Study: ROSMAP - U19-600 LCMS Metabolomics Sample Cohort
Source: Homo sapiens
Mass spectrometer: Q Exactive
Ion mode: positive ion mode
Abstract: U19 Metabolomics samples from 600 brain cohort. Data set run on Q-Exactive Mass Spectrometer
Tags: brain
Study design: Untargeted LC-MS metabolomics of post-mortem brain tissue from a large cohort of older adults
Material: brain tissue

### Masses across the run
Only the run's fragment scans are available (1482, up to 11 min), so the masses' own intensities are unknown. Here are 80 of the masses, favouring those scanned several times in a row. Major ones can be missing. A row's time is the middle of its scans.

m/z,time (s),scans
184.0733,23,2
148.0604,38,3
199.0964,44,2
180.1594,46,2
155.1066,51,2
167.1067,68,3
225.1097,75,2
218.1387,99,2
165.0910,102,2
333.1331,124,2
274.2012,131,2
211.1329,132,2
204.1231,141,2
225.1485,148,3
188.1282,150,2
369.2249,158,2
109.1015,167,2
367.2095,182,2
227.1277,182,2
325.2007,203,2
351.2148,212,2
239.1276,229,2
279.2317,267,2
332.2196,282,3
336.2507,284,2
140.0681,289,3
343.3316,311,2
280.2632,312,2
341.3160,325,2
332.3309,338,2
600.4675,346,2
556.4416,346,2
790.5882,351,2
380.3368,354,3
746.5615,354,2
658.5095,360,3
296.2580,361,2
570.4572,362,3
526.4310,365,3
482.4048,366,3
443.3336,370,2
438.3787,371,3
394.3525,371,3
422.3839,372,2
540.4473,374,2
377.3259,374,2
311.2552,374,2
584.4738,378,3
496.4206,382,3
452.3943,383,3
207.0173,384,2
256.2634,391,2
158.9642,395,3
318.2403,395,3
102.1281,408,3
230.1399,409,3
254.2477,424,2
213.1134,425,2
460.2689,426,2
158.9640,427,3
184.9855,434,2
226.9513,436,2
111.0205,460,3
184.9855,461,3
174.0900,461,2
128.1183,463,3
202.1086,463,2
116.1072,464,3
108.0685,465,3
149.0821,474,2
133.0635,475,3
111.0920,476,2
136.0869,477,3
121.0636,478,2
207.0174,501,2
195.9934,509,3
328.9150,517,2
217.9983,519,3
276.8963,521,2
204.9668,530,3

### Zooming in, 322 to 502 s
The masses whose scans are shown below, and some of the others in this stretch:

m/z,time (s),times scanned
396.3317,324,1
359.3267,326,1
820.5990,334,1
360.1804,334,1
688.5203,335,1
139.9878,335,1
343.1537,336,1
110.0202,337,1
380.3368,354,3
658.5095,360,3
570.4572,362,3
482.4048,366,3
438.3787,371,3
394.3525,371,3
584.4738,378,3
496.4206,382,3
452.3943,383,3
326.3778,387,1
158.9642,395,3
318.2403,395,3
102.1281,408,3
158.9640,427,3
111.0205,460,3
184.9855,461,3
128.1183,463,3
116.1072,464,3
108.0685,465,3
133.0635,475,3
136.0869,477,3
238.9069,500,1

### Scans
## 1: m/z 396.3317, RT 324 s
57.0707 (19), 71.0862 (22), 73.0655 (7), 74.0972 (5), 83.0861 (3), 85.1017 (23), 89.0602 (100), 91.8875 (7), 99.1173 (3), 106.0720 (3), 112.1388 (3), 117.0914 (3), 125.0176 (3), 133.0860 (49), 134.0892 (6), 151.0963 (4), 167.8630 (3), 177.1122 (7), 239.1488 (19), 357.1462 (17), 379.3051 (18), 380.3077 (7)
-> Tentatively 2-[2-[2-[2-(2-decoxyethoxy)ethoxy]ethoxy]ethoxy]ethanol, CCCCCCCCCCOCCOCCOCCOCCOCCO or a related isomer (C20H42O6, [M+NH4]+). Estimated probability 0.51.
Peak assignments: m/z 57.0707 C4H9+; m/z 71.0862 C5H11+; m/z 73.0655 C4H9O+; m/z 85.1017 C6H13+; m/z 89.0602 C4H9O2+; m/z 133.0860 C6H13O3+; m/z 177.1122 C8H17O4+; m/z 239.1488 C10H23O6+ (loss of C10H23N); m/z 379.3051 C20H43O6+ (loss of NH3)

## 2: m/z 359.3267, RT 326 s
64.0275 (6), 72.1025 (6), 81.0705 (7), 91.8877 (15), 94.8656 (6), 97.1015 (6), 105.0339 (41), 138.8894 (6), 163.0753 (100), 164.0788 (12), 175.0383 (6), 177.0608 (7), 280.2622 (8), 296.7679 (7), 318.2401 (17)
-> Ion formula probably C20H43N2O3+. This ion alone may not settle the call.

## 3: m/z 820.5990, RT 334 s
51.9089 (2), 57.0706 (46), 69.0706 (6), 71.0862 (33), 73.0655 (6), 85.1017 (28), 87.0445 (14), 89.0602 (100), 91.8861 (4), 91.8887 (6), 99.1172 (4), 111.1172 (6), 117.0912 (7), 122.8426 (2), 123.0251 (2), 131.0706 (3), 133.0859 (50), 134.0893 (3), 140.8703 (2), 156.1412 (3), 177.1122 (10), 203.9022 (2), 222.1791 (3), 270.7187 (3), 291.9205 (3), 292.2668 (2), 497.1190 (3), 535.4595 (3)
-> C40H86NO15+; most likely C40H82O15 as [M+NH4]+. No structure assigned. Estimated probability 0.86.
Peak assignments: m/z 57.0706 C4H9+; m/z 69.0706 C5H9+; m/z 71.0862 C5H11+; m/z 73.0655 C4H9O+; m/z 85.1017 C6H13+; m/z 87.0445 C4H7O2+; m/z 89.0602 C4H9O2+; m/z 111.1172 C8H15+; m/z 117.0912 C6H13O2+; m/z 133.0859 C6H13O3+; m/z 177.1122 C8H17O4+

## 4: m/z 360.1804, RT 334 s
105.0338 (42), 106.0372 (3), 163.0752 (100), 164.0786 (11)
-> [M+NH4]+ of C20H22O5; best candidate, uncertain: Di(propylene glycol) dibenzoate, CC(COCC(C)OC(=O)c1ccccc1)OC(=O)c1ccccc1. Estimated probability 0.63.
Candidates for C20H22O5 [M+NH4]+, with the chance of each: Di(propylene glycol) dibenzoate, CC(COCC(C)OC(=O)c1ccccc1)OC(=O)c1ccccc1: 63%; 2-(2-benzoyloxypropoxy)propyl benzoate, CC(COC(=O)c1ccccc1)OCC(C)OC(=O)c1ccccc1: 14%; 2-(1-benzoyloxypropan-2-yloxy)propyl benzoate, CC(COC(=O)c1ccccc1)OC(C)COC(=O)c1ccccc1: 6%; 3-(3-benzoyloxypropoxy)propyl benzoate, O=C(OCCCOCCCOC(=O)c1ccccc1)c1ccccc1: 4%; not listed: 13%
Peak assignments: m/z 105.0338 C7H5O+; m/z 163.0752 C10H11O2+ (loss of C10H15NO3)

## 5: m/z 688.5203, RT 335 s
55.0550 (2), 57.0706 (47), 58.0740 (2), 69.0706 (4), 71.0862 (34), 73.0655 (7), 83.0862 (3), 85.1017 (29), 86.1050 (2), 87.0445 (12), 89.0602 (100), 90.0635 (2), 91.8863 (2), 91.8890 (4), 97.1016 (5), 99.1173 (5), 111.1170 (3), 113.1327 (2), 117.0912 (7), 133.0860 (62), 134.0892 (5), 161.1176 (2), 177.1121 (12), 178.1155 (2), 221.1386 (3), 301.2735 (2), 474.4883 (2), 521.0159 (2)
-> Tentatively CCCCCCCCCCCCOCCOCCOCCOCCOCCOCCOCCOCCOCCOCCOCCO or a related isomer (C34H70O12, [M+NH4]+). Estimated probability 0.56.
Peak assignments: m/z 57.0706 C4H9+; m/z 69.0706 C5H9+; m/z 71.0862 C5H11+; m/z 73.0655 C4H9O+; m/z 85.1017 C6H13+; m/z 87.0445 C4H7O2+; m/z 89.0602 C4H9O2+; m/z 97.1016 C7H13+; m/z 99.1173 C7H15+; m/z 117.0912 C6H13O2+; m/z 133.0860 C6H13O3+; m/z 177.1121 C8H17O4+

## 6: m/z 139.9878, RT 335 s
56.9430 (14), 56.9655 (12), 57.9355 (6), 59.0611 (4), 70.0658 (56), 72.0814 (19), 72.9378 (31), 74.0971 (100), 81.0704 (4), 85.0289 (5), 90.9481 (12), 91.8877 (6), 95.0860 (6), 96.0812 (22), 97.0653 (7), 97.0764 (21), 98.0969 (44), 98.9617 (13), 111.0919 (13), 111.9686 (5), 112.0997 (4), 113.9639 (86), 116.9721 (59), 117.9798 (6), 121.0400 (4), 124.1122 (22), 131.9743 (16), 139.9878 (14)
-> Likely inorganic or metal-containing ion. A better scan would help confirm this. Estimated probability 0.78.

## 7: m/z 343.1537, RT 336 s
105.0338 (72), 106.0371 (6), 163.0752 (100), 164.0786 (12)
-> Elutes with scan 4, and the two masses fit one molecule, C20H22O5, as [M+NH4]+ there and [M+H]+ here. [M+H]+ of C20H22O5; best candidate, uncertain: Di(propylene glycol) dibenzoate, CC(COCC(C)OC(=O)c1ccccc1)OC(=O)c1ccccc1. Estimated probability 0.61. Class: Benzene and substituted derivatives.
Candidates for C20H22O5 [M+H]+, with the chance of each: Di(propylene glycol) dibenzoate, CC(COCC(C)OC(=O)c1ccccc1)OC(=O)c1ccccc1: 61%; 2-(2-benzoyloxypropoxy)propyl benzoate, CC(COC(=O)c1ccccc1)OCC(C)OC(=O)c1ccccc1: 11%; 3-(3-benzoyloxypropoxy)propyl benzoate, O=C(OCCCOCCCOC(=O)c1ccccc1)c1ccccc1: 10%; 2-(1-benzoyloxypropan-2-yloxy)propyl benzoate, CC(COC(=O)c1ccccc1)OC(C)COC(=O)c1ccccc1: 9%; not listed: 9%
Peak assignments: m/z 105.0338 C7H5O+; m/z 163.0752 C10H11O2+ (loss of C10H12O3)

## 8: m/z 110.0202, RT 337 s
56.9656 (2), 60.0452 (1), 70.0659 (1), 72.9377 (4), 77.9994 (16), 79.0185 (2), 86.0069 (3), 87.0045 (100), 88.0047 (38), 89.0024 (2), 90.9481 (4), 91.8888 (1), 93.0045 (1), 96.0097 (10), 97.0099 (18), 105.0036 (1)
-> Likely inorganic or metal-containing ion. Estimated probability 0.91.

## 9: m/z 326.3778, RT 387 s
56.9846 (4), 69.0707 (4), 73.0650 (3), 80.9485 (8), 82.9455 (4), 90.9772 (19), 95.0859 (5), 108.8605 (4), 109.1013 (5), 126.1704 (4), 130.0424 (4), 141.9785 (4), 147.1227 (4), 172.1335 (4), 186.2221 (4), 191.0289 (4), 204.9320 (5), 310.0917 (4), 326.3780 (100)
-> By mass alone: 109.1013 C8H13+, 95.0859 C7H11+, 73.0650 C4H9O+.

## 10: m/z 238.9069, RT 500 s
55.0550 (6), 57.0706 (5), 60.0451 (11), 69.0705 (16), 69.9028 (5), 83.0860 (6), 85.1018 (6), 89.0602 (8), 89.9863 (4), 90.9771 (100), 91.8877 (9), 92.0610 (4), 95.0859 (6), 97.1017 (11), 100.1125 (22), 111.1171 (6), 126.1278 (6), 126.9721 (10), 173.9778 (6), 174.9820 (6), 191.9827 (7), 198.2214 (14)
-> Not annotated.

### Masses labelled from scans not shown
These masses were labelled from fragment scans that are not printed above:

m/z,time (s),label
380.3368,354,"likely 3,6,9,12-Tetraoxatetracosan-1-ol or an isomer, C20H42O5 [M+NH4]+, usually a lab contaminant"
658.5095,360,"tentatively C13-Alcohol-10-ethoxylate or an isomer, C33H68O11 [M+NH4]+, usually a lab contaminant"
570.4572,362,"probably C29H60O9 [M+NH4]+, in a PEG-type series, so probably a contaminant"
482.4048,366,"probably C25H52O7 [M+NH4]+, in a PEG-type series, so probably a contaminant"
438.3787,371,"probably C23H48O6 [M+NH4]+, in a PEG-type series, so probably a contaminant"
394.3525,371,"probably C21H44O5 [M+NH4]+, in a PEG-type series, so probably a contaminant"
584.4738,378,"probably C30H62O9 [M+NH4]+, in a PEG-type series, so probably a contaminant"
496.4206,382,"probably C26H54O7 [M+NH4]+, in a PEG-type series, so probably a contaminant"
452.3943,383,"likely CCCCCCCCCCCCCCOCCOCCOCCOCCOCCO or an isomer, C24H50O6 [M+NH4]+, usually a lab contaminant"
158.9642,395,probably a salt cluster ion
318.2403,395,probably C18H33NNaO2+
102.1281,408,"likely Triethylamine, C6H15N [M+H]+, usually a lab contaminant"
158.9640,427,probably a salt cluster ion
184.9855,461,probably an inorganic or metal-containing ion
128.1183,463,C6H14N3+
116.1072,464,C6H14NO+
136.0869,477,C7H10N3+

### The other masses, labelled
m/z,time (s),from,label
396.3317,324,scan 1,"tentatively 2-[2-[2-[2-(2-decoxyethoxy)ethoxy]ethoxy]ethoxy]ethanol or an isomer, C20H42O6 [M+NH4]+, usually a lab contaminant"
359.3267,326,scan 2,tentatively C20H43N2O3+
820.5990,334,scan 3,"probably C40H82O15 [M+NH4]+, in a PEG-type series, so probably a contaminant"
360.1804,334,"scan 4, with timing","probably [M+NH4]+ of the molecule that gives 343.1537 (tentatively Di(propylene glycol) dibenzoate), usually a lab contaminant"
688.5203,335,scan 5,"tentatively CCCCCCCCCCCCOCCOCCOCCOCCOCCOCCOCCOCCOCCOCCOCCO or an isomer, C34H70O12 [M+NH4]+, usually a lab contaminant"
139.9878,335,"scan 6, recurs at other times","probably an inorganic or metal-containing ion (perhaps background, or a peak's tail)"
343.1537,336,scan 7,"tentatively Di(propylene glycol) dibenzoate, C20H22O5 [M+H]+, usually a lab contaminant"
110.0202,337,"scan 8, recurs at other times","probably an inorganic or metal-containing ion (perhaps background, or a peak's tail)"
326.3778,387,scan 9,not assigned
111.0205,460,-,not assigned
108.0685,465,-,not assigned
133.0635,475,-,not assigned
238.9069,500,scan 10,not assigned

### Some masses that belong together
- At 336 s, 2 masses probably come from one molecule, tentatively Di(propylene glycol) dibenzoate (C20H22O5), usually a lab contaminant: 343.1537 [M+H]+ and 360.1804 [M+NH4]+.